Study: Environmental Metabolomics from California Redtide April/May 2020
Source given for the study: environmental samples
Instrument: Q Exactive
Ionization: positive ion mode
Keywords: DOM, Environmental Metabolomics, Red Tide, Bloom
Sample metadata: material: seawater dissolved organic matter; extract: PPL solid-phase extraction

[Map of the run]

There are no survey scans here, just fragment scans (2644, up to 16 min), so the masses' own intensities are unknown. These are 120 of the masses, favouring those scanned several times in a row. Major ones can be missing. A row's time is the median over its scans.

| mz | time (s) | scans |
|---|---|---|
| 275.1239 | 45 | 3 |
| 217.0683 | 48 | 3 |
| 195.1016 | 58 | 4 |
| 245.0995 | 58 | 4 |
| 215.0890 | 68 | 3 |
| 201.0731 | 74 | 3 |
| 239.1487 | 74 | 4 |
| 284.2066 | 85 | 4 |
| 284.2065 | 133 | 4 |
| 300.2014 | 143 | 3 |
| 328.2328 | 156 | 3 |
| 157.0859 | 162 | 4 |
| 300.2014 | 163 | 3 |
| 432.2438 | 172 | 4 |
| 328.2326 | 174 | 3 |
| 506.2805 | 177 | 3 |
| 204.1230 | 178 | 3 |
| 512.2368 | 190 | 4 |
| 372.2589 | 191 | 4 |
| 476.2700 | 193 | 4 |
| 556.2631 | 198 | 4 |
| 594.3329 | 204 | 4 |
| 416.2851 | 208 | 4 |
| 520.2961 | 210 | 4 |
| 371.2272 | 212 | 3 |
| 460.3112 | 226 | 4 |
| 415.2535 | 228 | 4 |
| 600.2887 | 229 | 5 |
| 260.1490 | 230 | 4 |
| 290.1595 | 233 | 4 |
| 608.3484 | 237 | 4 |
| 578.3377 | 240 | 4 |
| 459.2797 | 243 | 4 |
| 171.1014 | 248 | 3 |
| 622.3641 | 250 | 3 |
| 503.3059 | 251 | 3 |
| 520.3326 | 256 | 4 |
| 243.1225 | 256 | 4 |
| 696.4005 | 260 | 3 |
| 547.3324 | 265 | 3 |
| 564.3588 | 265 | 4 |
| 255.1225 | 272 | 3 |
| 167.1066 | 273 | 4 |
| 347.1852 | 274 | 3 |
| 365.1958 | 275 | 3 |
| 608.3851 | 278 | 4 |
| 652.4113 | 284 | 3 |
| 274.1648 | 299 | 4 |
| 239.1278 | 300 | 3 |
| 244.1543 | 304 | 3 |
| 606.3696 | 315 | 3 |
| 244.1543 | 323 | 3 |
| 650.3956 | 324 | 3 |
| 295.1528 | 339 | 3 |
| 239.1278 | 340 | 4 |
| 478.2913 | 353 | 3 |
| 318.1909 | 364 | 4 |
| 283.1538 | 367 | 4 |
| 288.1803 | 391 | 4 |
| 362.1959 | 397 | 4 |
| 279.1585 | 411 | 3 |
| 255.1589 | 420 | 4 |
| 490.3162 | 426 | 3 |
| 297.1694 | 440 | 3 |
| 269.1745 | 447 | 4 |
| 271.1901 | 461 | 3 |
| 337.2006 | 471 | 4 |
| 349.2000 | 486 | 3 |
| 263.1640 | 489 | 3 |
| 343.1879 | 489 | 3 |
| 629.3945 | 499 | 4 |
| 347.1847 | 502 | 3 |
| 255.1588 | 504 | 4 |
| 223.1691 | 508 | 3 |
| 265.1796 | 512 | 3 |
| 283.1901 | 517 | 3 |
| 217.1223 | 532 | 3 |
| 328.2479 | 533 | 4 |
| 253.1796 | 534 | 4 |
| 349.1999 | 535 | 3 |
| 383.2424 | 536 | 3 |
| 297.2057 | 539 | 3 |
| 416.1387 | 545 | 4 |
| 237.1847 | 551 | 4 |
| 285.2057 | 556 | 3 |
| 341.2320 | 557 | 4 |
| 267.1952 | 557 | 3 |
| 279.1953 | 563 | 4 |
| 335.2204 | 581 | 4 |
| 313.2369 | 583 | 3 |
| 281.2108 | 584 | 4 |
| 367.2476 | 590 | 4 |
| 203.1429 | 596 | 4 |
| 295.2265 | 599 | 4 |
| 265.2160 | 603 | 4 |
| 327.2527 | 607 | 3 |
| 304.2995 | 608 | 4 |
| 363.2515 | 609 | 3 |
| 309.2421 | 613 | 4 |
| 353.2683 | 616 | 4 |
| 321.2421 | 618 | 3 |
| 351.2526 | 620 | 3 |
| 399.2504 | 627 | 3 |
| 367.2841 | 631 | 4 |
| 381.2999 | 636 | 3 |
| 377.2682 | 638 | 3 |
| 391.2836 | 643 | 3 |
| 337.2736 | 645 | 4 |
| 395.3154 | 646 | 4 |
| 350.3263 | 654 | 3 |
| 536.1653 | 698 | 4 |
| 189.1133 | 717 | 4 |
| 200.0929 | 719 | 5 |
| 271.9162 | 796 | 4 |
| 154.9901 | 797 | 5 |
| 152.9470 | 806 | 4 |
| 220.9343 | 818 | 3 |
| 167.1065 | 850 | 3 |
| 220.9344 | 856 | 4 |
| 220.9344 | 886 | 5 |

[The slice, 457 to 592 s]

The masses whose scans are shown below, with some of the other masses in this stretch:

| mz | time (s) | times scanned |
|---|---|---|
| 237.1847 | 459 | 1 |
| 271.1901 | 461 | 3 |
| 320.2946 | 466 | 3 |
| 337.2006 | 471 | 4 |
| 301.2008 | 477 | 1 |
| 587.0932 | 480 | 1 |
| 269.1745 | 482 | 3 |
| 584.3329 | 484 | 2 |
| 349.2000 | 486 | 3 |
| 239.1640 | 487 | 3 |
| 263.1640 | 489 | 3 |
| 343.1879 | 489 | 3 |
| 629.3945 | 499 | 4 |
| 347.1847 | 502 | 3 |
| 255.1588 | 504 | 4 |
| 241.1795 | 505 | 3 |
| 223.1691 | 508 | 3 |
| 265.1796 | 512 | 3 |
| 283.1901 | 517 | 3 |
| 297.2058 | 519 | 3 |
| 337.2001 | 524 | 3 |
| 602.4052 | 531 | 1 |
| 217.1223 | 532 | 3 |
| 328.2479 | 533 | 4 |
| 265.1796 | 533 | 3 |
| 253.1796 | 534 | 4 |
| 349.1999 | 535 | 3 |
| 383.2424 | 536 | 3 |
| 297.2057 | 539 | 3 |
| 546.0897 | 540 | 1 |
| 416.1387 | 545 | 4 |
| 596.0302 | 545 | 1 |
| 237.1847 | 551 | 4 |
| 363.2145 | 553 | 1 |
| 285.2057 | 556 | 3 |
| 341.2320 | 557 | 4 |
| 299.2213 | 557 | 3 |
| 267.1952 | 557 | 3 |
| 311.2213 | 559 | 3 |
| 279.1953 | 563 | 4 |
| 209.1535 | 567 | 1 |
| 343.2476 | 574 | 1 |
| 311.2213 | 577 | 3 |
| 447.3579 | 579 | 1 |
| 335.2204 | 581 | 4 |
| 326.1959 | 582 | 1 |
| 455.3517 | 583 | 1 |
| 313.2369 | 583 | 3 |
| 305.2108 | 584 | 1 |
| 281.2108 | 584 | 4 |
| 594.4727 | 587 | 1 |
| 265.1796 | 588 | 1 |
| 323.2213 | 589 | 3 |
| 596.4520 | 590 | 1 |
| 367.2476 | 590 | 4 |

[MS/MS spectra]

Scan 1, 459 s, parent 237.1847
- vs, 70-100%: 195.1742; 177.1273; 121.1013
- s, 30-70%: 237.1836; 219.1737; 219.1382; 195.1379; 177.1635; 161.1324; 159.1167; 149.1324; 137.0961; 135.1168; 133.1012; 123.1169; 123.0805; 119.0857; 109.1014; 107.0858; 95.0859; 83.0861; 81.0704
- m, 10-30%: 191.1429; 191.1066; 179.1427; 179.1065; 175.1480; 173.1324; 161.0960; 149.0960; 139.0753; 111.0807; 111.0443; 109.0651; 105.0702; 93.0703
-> Composition C15H25O2+; not identified further. (p = 1.00).
Peak assignments: 81.0704 C6H9+; 83.0861 C6H11+; 93.0703 C7H9+; 95.0859 C7H11+; 105.0702 C8H9+; 107.0858 C8H11+; 109.0651 C7H9O+; 109.1014 C8H13+; 111.0443 C6H7O2+; 111.0807 C7H11O+; 119.0857 C9H11+; 123.1169 C9H15+; 139.0753 C8H11O2+ loss of C7H14; 149.0960 C10H13O+ loss of C5H12O; 149.1324 C11H17+ loss of C4H8O2; 159.1167 C12H15+; 161.1324 C12H17+ loss of C3H8O2; 173.1324 C13H17+; 175.1480 C13H19+ loss of C2H6O2; 177.1273 C12H17O+ loss of C3H8O; 177.1635 C13H21+ loss of C2H4O2; 179.1065 C11H15O2+ loss of C4H10; 179.1427 C12H19O+ loss of C3H6O; 191.1429 C13H19O+ loss of C2H6O; 195.1379 C12H19O2+ loss of C3H6; 195.1742 C13H23O+ loss of C2H2O; 237.1836 C15H25O2+ (precursor)

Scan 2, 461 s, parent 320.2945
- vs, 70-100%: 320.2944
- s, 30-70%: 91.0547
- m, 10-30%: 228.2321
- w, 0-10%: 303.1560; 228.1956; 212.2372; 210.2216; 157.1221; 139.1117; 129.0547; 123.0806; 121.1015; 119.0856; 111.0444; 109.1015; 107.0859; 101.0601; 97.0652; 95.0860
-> Ion C21H38NO+, likely [M]+ of C21H38NO; structure open. (p = 0.90). Likely class: Benzene and substituted derivatives.
Ranked candidates for C21H38NO [M]+: benzyl-(12-hydroxydodecyl)-dimethylazanium, C[N+](C)(CCCCCCCCCCCCO)Cc1ccccc1, p=0.48; benzyl-(2-hydroxydodecyl)-dimethylazanium, CCCCCCCCCCC(O)C[N+](C)(C)Cc1ccccc1, p=0.12; benzyl-(11-hydroxydodecyl)-dimethylazanium, CC(O)CCCCCCCCCC[N+](C)(C)Cc1ccccc1, p=0.10; other, p=0.30
Peak assignments: 91.0547 C7H7+; 212.2372 C14H30N+; 228.2321 C14H30NO+ loss of C7H8; 320.2944 C21H38NO+ (precursor)

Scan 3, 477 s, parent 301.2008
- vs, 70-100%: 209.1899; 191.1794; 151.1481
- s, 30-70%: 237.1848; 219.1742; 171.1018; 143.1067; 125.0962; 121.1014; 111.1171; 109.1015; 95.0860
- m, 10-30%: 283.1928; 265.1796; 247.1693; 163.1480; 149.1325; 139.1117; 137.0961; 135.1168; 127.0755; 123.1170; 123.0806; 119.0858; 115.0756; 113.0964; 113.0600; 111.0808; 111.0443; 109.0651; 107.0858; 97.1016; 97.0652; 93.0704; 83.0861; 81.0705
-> Ion C16H29O5+, likely [M+H]+ of C16H28O5; structure open. (p = 0.88).
Peak assignments: 81.0705 C6H9+; 83.0861 C6H11+; 93.0704 C7H9+; 95.0860 C7H11+; 97.0652 C6H9O+; 97.1016 C7H13+; 107.0858 C8H11+; 109.0651 C7H9O+; 109.1015 C8H13+; 111.0443 C6H7O2+; 111.0808 C7H11O+; 111.1171 C8H15+; 113.0600 C6H9O2+; 113.0964 C7H13O+; 115.0756 C6H11O2+; 119.0858 C9H11+; 123.1170 C9H15+; 125.0962 C8H13O+; 127.0755 C7H11O2+; 139.1117 C9H15O+; 143.1067 C8H15O2+; 149.1325 C11H17+; 151.1481 C11H19+; 163.1480 C12H19+; 171.1018 C9H15O3+; 191.1794 C14H23+; 209.1899 C14H25O+ loss of C2H4O4; 219.1742 C15H23O+; 237.1848 C15H25O2+ loss of CH2O2 + H2O; 247.1693 C16H23O2+ loss of 3 H2O; 265.1796 C16H25O3+ loss of 2 H2O

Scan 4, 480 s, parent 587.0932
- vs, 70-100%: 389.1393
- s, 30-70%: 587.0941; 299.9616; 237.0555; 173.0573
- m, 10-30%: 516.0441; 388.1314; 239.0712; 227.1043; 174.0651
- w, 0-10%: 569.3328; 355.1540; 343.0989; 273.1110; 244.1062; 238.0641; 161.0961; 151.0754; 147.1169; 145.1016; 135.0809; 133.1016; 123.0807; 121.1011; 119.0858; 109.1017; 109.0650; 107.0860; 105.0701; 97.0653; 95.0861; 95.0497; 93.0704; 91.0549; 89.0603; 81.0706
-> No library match. No confident formula. Small ions: 109.0650 C7H9O+, 97.0653 C6H9O+.

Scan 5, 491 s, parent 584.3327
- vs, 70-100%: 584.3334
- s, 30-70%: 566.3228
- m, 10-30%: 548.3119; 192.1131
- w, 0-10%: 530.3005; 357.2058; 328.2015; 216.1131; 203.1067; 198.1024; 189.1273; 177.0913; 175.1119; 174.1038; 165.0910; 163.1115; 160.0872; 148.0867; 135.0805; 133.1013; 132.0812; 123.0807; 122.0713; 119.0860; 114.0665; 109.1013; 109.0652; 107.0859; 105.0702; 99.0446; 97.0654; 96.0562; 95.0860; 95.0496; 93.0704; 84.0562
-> Composition C32H46N3O7+; not identified further. (p = 0.93).
Ranked candidates for C32H45N3O7 [M+H]+: CCNC(CCC1=CCNC(N)=C1)COc1cc(C2CC(O)CC(CCc3ccc(O)c(OC)c3)O2)cc(OC)c1O, p=0.10; other, p=0.90
Peak assignments: 84.0562 C3H6N3+; 93.0704 C7H9+; 95.0496 C6H7O+; 95.0860 C7H11+; 96.0562 C4H6N3+; 97.0654 C6H9O+; 99.0446 C5H7O2+; 105.0702 C8H9+; 107.0859 C8H11+; 109.0652 C7H9O+; 109.1013 C8H13+; 114.0665 C4H8N3O+; 119.0860 C9H11+; 122.0713 C6H8N3+; 132.0812 C9H10N+; 148.0867 C8H10N3+; 160.0872 C9H10N3+; 163.1115 C11H15O+; 165.0910 C10H13O2+; 174.1038 C10H12N3+; 175.1119 C12H15O+; 177.0913 C11H13O2+; 189.1273 C13H17O+; 192.1131 C10H14N3O+; 198.1024 C12H12N3+; 203.1067 C13H15O2+; 216.1131 C12H14N3O+; 530.3005 C29H42N2O7+•; 548.3119 C32H42N3O5+ loss of 2 H2O; 566.3228 C32H44N3O6+ loss of H2O; 584.3334 C32H46N3O7+ (precursor)

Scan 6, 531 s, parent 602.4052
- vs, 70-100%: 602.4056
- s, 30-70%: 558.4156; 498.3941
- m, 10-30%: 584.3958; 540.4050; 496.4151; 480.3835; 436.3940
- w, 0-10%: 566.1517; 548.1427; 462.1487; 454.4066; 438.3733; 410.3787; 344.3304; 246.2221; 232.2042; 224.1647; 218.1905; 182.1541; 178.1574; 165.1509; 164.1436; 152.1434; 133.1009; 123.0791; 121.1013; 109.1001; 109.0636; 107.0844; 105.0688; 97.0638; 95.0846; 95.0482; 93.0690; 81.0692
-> Tentative composition C35H56NO7+. (p = 0.84).
Peak assignments: 152.1434 C10H18N+; 164.1436 C11H18N+; 182.1541 C11H20NO+; 224.1647 C13H22NO2+; 436.3940 C31H50N+; 438.3733 C30H48NO+; 454.4066 C31H52NO+; 480.3835 C32H50NO2+; 496.4151 C33H54NO2+; 498.3941 C32H52NO3+; 540.4050 C34H54NO4+ loss of CH2O3; 558.4156 C34H56NO5+ loss of CO2; 584.3958 C35H54NO6+ loss of H2O; 602.4056 C35H56NO7+ (precursor)

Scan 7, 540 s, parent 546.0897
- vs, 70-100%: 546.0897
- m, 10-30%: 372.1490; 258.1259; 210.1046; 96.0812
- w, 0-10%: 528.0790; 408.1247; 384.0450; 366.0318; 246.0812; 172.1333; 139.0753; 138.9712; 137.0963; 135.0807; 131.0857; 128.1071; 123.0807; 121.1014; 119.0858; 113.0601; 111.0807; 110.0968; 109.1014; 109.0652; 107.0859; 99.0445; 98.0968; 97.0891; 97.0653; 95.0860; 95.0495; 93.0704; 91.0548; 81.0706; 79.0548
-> C22H22BrFN7O4+ fits the precursor's mass; [M+H]+ of C22H21BrFN7O4. Structure not assigned.
Peak assignments: 81.0706 C6H9+; 95.0495 C6H7O+; 95.0860 C7H11+; 96.0812 C6H10N+; 97.0653 C6H9O+; 98.0968 C6H12N+; 99.0445 C5H7O2+; 107.0859 C8H11+; 109.0652 C7H9O+; 109.1014 C8H13+; 110.0968 C7H12N+; 111.0807 C7H11O+; 113.0601 C6H9O2+; 119.0858 C9H11+; 128.1071 C7H14NO+; 131.0857 C10H11+; 139.0753 C8H11O2+; 210.1046 C10H13FN3O+; 246.0812 C13H11FN2O2+•; 258.1259 C11H17FN3O3+; 384.0450 C14H17BrN4O4+•; 408.1247 C21H17FN4O4+•; 528.0790 C22H20BrFN7O3+ loss of H2O; 546.0897 C22H22BrFN7O4+ (precursor)

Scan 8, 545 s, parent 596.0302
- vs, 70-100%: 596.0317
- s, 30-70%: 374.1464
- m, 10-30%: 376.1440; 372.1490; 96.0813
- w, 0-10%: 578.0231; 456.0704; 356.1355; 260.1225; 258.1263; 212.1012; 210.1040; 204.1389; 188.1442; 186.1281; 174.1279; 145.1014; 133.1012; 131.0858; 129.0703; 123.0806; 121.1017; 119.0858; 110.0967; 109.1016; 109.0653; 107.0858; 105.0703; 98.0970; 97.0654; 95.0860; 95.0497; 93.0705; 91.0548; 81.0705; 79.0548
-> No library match. No confident formula. Small ions: 131.0858 C10H11+, 110.0967 C7H12N+, 105.0703 C8H9+, 98.0970 C6H12N+, 97.0654 C6H9O+, 96.0813 C6H10N+, 95.0860 C7H11+, 95.0497 C6H7O+, 91.0548 C7H7+, 81.0705 C6H9+, 79.0548 C6H7+.

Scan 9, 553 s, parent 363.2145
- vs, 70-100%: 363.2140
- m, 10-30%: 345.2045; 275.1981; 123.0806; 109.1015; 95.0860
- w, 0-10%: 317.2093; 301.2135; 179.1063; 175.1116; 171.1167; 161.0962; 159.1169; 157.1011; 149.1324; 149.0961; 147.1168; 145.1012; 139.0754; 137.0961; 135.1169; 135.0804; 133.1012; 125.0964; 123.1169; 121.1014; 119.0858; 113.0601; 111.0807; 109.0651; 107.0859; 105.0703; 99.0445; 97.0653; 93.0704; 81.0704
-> Composition C19H32NaO5+; not identified further. This ion alone may not settle the call. (p = 0.97).
Peak assignments: 81.0704 C6H9+; 93.0704 C7H9+; 95.0860 C7H11+; 97.0653 C6H9O+; 99.0445 C5H7O2+; 105.0703 C8H9+; 107.0859 C8H11+; 109.0651 C7H9O+; 109.1015 C8H13+; 111.0807 C7H11O+; 113.0601 C6H9O2+; 119.0858 C9H11+; 123.1169 C9H15+; 125.0964 C8H13O+; 139.0754 C8H11O2+; 147.1168 C11H15+; 149.0961 C10H13O+; 149.1324 C11H17+; 157.1011 C12H13+; 159.1169 C12H15+; 161.0962 C11H13O+; 171.1167 C13H15+; 175.1116 C12H15O+; 179.1063 C11H15O2+; 275.1981 C16H28NaO2+ loss of C3H4O3; 317.2093 C18H30NaO3+ loss of CH2O2; 345.2045 C19H30NaO4+ loss of H2O; 363.2140 C19H32NaO5+ (precursor)

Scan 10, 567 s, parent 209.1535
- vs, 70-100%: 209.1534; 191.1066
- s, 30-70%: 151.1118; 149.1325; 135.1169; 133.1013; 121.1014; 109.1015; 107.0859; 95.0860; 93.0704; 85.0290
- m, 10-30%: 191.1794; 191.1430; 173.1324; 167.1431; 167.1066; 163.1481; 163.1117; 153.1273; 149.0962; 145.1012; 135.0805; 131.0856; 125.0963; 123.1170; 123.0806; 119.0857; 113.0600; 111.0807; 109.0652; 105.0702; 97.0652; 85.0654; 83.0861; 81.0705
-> Composition C13H21O2+; not identified further. (p = 1.00).
Peak assignments: 81.0705 C6H9+; 83.0861 C6H11+; 85.0290 C4H5O2+; 85.0654 C5H9O+; 93.0704 C7H9+; 95.0860 C7H11+; 97.0652 C6H9O+; 105.0702 C8H9+; 107.0859 C8H11+; 109.0652 C7H9O+; 109.1015 C8H13+; 111.0807 C7H11O+ loss of C6H10O; 113.0600 C6H9O2+ loss of C7H12; 119.0857 C9H11+ loss of C4H10O2; 123.1170 C9H15+ loss of C4H6O2; 125.0963 C8H13O+ loss of C5H8O; 131.0856 C10H11+; 149.0962 C10H13O+ loss of C3H8O; 149.1325 C11H17+ loss of C2H4O2; 151.1118 C10H15O+ loss of C3H6O; 153.1273 C10H17O+ loss of C3H4O; 163.1117 C11H15O+ loss of C2H6O; 163.1481 C12H19+ loss of CH2O2; 167.1066 C10H15O2+ loss of C3H6; 167.1431 C11H19O+ loss of C2H2O; 173.1324 C13H17+ loss of 2 H2O; 191.1430 C13H19O+ loss of H2O; 209.1534 C13H21O2+ (precursor)

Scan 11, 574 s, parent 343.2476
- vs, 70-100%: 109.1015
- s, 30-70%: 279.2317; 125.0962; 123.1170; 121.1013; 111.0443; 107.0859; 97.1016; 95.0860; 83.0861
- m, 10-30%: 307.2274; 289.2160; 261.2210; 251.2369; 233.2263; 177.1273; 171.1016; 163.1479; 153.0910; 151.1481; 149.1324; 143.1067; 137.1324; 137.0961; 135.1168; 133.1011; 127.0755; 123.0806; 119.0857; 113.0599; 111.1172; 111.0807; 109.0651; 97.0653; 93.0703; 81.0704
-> Ion C19H35O5+, likely [M+H]+ of C19H34O5; structure open. (p = 0.87).
Ranked candidates for C19H34O5 [M+H]+: 2,2,14,14-tetramethyl-8-oxopentadecanedioic acid, CC(C)(CCCCCC(=O)CCCCCC(C)(C)C(=O)O)C(=O)O, p=0.14; other, p=0.86
Peak assignments: 81.0704 C6H9+; 83.0861 C6H11+; 93.0703 C7H9+; 95.0860 C7H11+; 97.0653 C6H9O+; 97.1016 C7H13+; 107.0859 C8H11+; 109.0651 C7H9O+; 109.1015 C8H13+; 111.0443 C6H7O2+; 111.0807 C7H11O+; 111.1172 C8H15+; 113.0599 C6H9O2+; 119.0857 C9H11+; 123.1170 C9H15+; 125.0962 C8H13O+; 127.0755 C7H11O2+; 137.1324 C10H17+; 143.1067 C8H15O2+; 149.1324 C11H17+; 151.1481 C11H19+; 153.0910 C9H13O2+; 163.1479 C12H19+; 171.1016 C9H15O3+; 177.1273 C12H17O+; 233.2263 C17H29+; 251.2369 C17H31O+ loss of C2H4O4; 261.2210 C18H29O+; 279.2317 C18H31O2+ loss of CH2O2 + H2O; 289.2160 C19H29O2+ loss of 3 H2O; 307.2274 C19H31O3+ loss of 2 H2O

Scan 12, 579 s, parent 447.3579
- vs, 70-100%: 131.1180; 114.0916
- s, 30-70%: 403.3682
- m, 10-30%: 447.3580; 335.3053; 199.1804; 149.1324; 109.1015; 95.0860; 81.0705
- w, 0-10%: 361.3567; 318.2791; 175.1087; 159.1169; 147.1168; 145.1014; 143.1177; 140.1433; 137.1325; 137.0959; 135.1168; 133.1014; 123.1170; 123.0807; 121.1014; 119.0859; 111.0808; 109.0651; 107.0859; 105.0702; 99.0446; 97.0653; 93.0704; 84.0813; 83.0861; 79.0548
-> Ion C27H47N2O3+, likely [M+H]+ of C27H46N2O3; structure open. (p = 0.98). Likely class: Prenol lipids.
Peak assignments: 79.0548 C6H7+; 81.0705 C6H9+; 84.0813 C5H10N+; 93.0704 C7H9+; 95.0860 C7H11+; 107.0859 C8H11+; 109.0651 C7H9O+; 109.1015 C8H13+; 114.0916 C6H12NO+; 123.1170 C9H15+; 131.1180 C6H15N2O+; 137.1325 C10H17+; 143.1177 C7H15N2O+; 149.1324 C11H17+; 199.1804 C11H23N2O+; 403.3682 C26H47N2O+ loss of CO2; 447.3580 C27H47N2O3+ (precursor)

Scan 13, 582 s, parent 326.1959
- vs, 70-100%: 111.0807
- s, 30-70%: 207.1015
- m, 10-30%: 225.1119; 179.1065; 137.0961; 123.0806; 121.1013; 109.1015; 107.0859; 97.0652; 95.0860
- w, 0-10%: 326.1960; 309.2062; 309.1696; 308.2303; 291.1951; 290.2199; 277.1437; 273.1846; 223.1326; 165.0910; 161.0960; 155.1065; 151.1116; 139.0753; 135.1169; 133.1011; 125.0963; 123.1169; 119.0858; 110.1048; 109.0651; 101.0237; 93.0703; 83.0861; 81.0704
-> Tentative composition C17H28NO5+. (p = 0.88).
Peak assignments: 81.0704 C6H9+; 83.0861 C6H11+; 93.0703 C7H9+; 95.0860 C7H11+; 97.0652 C6H9O+; 101.0237 C4H5O3+; 107.0859 C8H11+; 109.0651 C7H9O+; 109.1015 C8H13+; 111.0807 C7H11O+; 119.0858 C9H11+; 123.1169 C9H15+; 125.0963 C8H13O+; 139.0753 C8H11O2+; 151.1116 C10H15O+; 155.1065 C9H15O2+; 161.0960 C11H13O+; 165.0910 C10H13O2+; 179.1065 C11H15O2+; 207.1015 C12H15O3+; 223.1326 C13H19O3+; 225.1119 C12H17O4+; 309.1696 C17H25O5+ loss of NH3; 326.1960 C17H28NO5+ (precursor)

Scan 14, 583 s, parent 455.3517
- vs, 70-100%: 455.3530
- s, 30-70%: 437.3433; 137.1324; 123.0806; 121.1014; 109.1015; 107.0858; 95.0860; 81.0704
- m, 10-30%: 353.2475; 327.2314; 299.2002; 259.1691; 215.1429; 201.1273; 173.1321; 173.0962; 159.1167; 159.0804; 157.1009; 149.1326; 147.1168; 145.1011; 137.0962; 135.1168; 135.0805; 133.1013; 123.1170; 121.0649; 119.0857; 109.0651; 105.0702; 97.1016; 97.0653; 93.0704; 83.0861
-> Composition C30H47O3+; not identified further. (p = 1.00).
Peak assignments: 81.0704 C6H9+; 83.0861 C6H11+; 93.0704 C7H9+; 95.0860 C7H11+; 97.0653 C6H9O+; 97.1016 C7H13+; 105.0702 C8H9+; 107.0858 C8H11+; 109.0651 C7H9O+; 109.1015 C8H13+; 119.0857 C9H11+; 121.0649 C8H9O+; 123.1170 C9H15+; 137.1324 C10H17+; 147.1168 C11H15+; 149.1326 C11H17+; 157.1009 C12H13+; 159.0804 C11H11O+; 159.1167 C12H15+; 173.0962 C12H13O+; 173.1321 C13H17+; 201.1273 C14H17O+; 215.1429 C15H19O+; 259.1691 C17H23O2+; 353.2475 C24H33O2+; 437.3433 C30H45O2+ loss of H2O; 455.3530 C30H47O3+ (precursor)

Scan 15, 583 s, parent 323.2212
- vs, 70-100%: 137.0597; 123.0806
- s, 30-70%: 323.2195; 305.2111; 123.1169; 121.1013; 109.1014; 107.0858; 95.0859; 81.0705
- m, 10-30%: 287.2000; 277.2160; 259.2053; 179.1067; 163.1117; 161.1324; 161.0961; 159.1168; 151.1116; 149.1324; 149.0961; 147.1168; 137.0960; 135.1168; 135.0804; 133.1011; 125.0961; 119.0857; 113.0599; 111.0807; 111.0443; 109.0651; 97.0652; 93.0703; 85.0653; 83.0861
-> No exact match. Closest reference: 6-Oxocativic acid, CC1=CC(=O)C2C(C)(C)CCCC2(C)C1CCC(C)CC(=O)O ([M+H]+ 321.2424), shifted by +1.9793 (+O -CH2). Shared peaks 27, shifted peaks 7. So [M+H]+ of C19H30O4. Treat the relationship as a lead only.
Peak assignments: 81.0705 C6H9+; 83.0861 C6H11+; 85.0653 C5H9O+; 93.0703 C7H9+; 95.0859 C7H11+; 97.0652 C6H9O+; 107.0858 C8H11+; 109.0651 C7H9O+; 109.1014 C8H13+; 111.0443 C6H7O2+; 111.0807 C7H11O+; 119.0857 C9H11+; 123.1169 C9H15+; 125.0961 C8H13O+; 137.0597 C8H9O2+; 147.1168 C11H15+; 149.0961 C10H13O+; 149.1324 C11H17+; 151.1116 C10H15O+; 159.1168 C12H15+; 161.0961 C11H13O+; 161.1324 C12H17+; 163.1117 C11H15O+; 179.1067 C11H15O2+; 259.2053 C18H27O+ loss of CH2O2 + H2O; 277.2160 C18H29O2+ loss of CH2O2; 305.2111 C19H29O3+ loss of H2O; 323.2195 C19H31O4+ (precursor)

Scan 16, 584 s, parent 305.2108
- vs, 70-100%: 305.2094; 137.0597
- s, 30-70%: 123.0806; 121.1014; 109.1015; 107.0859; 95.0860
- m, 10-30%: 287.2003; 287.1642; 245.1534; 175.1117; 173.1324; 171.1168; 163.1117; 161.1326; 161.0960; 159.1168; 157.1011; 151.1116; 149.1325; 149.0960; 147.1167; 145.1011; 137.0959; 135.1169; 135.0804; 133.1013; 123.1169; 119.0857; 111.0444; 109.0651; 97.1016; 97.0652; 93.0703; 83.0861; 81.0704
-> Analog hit: FA 18:4;O | [M+H-H2O]+ | delta +30.0106 | +CH2O. 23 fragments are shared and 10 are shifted. That gives C19H29O3+. Treat the relationship as a lead only.
Peak assignments: 81.0704 C6H9+; 83.0861 C6H11+; 93.0703 C7H9+; 95.0860 C7H11+; 97.0652 C6H9O+; 97.1016 C7H13+; 107.0859 C8H11+; 109.0651 C7H9O+; 109.1015 C8H13+; 119.0857 C9H11+; 123.1169 C9H15+; 137.0597 C8H9O2+; 147.1167 C11H15+; 149.0960 C10H13O+; 151.1116 C10H15O+; 157.1011 C12H13+; 159.1168 C12H15+; 161.0960 C11H13O+; 161.1326 C12H17+; 163.1117 C11H15O+; 171.1168 C13H15+; 173.1324 C13H17+; 175.1117 C12H15O+; 287.2003 C19H27O2+ loss of H2O; 305.2094 C19H29O3+ (precursor)

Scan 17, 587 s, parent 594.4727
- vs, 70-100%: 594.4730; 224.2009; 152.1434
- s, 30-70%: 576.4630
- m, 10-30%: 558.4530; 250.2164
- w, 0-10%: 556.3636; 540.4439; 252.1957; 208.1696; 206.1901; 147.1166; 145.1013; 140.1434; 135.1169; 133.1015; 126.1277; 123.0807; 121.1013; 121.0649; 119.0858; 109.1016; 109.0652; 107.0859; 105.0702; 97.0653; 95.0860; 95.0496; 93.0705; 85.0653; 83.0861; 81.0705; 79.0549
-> Composition C35H64NO6+; not identified further. (p = 0.98).
Peak assignments: 81.0705 C6H9+; 93.0705 C7H9+; 95.0860 C7H11+; 140.1434 C9H18N+; 152.1434 C10H18N+; 206.1901 C14H24N+; 224.2009 C14H26NO+; 250.2164 C16H28NO+; 252.1957 C15H26NO2+; 558.4530 C35H60NO4+ loss of 2 H2O; 576.4630 C35H62NO5+ loss of H2O; 594.4730 C35H64NO6+ (precursor)

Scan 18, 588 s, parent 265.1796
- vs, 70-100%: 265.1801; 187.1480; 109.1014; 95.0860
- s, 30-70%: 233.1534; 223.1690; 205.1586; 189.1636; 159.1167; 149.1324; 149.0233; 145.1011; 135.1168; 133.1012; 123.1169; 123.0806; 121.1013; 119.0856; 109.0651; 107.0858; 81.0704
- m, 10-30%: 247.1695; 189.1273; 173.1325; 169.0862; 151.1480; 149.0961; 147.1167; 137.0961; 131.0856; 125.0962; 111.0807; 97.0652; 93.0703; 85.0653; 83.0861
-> Level 3: related to the [M+H-H2O]+ ion of Sclareolide, CC1(C)CCCC2(C)C1CCC1(C)OC(=O)CC12, with +O2 (+31.9898 Da). 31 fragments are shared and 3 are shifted. That gives C16H25O3+. The link is tentative.
Peak assignments: 81.0704 C6H9+; 83.0861 C6H11+; 93.0703 C7H9+; 95.0860 C7H11+; 97.0652 C6H9O+; 107.0858 C8H11+; 109.0651 C7H9O+; 109.1014 C8H13+; 111.0807 C7H11O+; 119.0856 C9H11+; 123.1169 C9H15+; 125.0962 C8H13O+; 131.0856 C10H11+; 147.1167 C11H15+; 149.0961 C10H13O+; 149.1324 C11H17+; 159.1167 C12H15+; 169.0862 C9H13O3+ loss of C7H12; 173.1325 C13H17+ loss of C3H8O3; 187.1480 C14H19+ loss of C2H6O3; 189.1636 C14H21+ loss of C2H4O3; 223.1690 C14H23O2+ loss of C2H2O; 247.1695 C16H23O2+ loss of H2O; 265.1801 C16H25O3+ (precursor)

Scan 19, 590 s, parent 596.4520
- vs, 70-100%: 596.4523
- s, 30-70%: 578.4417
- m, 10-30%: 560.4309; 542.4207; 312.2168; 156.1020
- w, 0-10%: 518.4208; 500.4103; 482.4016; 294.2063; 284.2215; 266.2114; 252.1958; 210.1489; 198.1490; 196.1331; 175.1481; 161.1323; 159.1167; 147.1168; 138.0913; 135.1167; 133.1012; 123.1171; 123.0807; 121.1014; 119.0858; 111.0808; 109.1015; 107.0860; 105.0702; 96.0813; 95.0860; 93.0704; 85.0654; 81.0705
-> Composition C34H62NO7+; not identified further. (p = 0.99).
Peak assignments: 81.0705 C6H9+; 85.0654 C5H9O+; 93.0704 C7H9+; 95.0860 C7H11+; 96.0813 C6H10N+; 105.0702 C8H9+; 107.0860 C8H11+; 109.1015 C8H13+; 111.0808 C7H11O+; 119.0858 C9H11+; 123.1171 C9H15+; 138.0913 C8H12NO+; 147.1168 C11H15+; 156.1020 C8H14NO2+; 159.1167 C12H15+; 161.1323 C12H17+; 175.1481 C13H19+; 196.1331 C11H18NO2+; 198.1490 C11H20NO2+; 210.1489 C12H20NO2+; 252.1958 C15H26NO2+; 266.2114 C16H28NO2+; 294.2063 C17H28NO3+; 312.2168 C17H30NO4+; 482.4016 C32H52NO2+; 500.4103 C32H54NO3+; 518.4208 C32H56NO4+ loss of C2H6O3; 542.4207 C34H56NO4+ loss of 3 H2O; 560.4309 C34H58NO5+ loss of 2 H2O; 578.4417 C34H60NO6+ loss of H2O; 596.4523 C34H62NO7+ (precursor)

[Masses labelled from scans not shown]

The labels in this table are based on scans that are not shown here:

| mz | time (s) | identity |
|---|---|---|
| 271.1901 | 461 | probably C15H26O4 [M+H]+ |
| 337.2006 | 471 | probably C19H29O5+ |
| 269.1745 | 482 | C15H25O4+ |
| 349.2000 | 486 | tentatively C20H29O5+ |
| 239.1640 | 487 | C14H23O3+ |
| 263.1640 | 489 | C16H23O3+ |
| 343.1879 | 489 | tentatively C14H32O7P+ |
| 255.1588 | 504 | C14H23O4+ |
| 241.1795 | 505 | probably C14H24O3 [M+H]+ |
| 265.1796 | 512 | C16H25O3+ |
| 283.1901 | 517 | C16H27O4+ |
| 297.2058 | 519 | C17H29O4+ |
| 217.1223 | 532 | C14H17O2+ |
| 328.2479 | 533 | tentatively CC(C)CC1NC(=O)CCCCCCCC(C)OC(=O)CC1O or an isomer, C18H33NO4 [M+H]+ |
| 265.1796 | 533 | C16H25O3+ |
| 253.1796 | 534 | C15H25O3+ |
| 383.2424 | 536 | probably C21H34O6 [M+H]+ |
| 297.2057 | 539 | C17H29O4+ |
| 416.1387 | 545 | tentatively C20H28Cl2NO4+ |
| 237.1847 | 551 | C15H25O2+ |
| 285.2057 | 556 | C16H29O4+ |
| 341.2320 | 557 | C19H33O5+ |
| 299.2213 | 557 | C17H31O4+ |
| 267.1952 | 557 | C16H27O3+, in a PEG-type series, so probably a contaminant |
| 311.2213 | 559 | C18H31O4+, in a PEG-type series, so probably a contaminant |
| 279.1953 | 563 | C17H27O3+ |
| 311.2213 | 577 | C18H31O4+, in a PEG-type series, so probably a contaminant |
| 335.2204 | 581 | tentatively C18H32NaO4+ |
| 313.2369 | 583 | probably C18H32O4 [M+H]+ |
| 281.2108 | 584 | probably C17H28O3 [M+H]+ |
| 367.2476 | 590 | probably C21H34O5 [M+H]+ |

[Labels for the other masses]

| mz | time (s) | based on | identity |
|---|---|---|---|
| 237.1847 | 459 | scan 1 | C15H25O2+ |
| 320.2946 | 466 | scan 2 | probably C21H38NO [M]+ |
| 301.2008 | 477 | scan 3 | probably C16H28O5 [M+H]+ |
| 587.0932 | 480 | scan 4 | unknown |
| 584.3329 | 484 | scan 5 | C32H46N3O7+ |
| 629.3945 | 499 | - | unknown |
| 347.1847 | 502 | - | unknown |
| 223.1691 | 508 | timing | probably [M+H-H2O]+ of the molecule that gives 241.1795 (C14H24O3) |
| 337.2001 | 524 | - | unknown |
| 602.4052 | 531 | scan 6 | tentatively C35H56NO7+ |
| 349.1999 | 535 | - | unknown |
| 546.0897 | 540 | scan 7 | probably C22H21BrFN7O4 [M+H]+ |
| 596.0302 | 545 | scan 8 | unknown |
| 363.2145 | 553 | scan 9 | probably C19H32NaO5+ |
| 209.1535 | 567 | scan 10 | C13H21O2+ |
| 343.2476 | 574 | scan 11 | probably C19H34O5 [M+H]+ |
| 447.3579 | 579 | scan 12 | probably C27H46N2O3 [M+H]+ |
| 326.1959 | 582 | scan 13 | tentatively C17H28NO5+ |
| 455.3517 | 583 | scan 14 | C30H47O3+ |
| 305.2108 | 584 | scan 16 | C19H29O3+ |
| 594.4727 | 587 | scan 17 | C35H64NO6+ |
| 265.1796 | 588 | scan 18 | C16H25O3+ |
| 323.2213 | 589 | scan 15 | probably C19H30O4 [M+H]+ |
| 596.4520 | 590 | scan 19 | C34H62NO7+ |

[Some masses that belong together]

- At 505 s, 2 masses probably come from one molecule, C14H24O3: 241.1795 [M+H]+ and 223.1691 [M+H-H2O]+.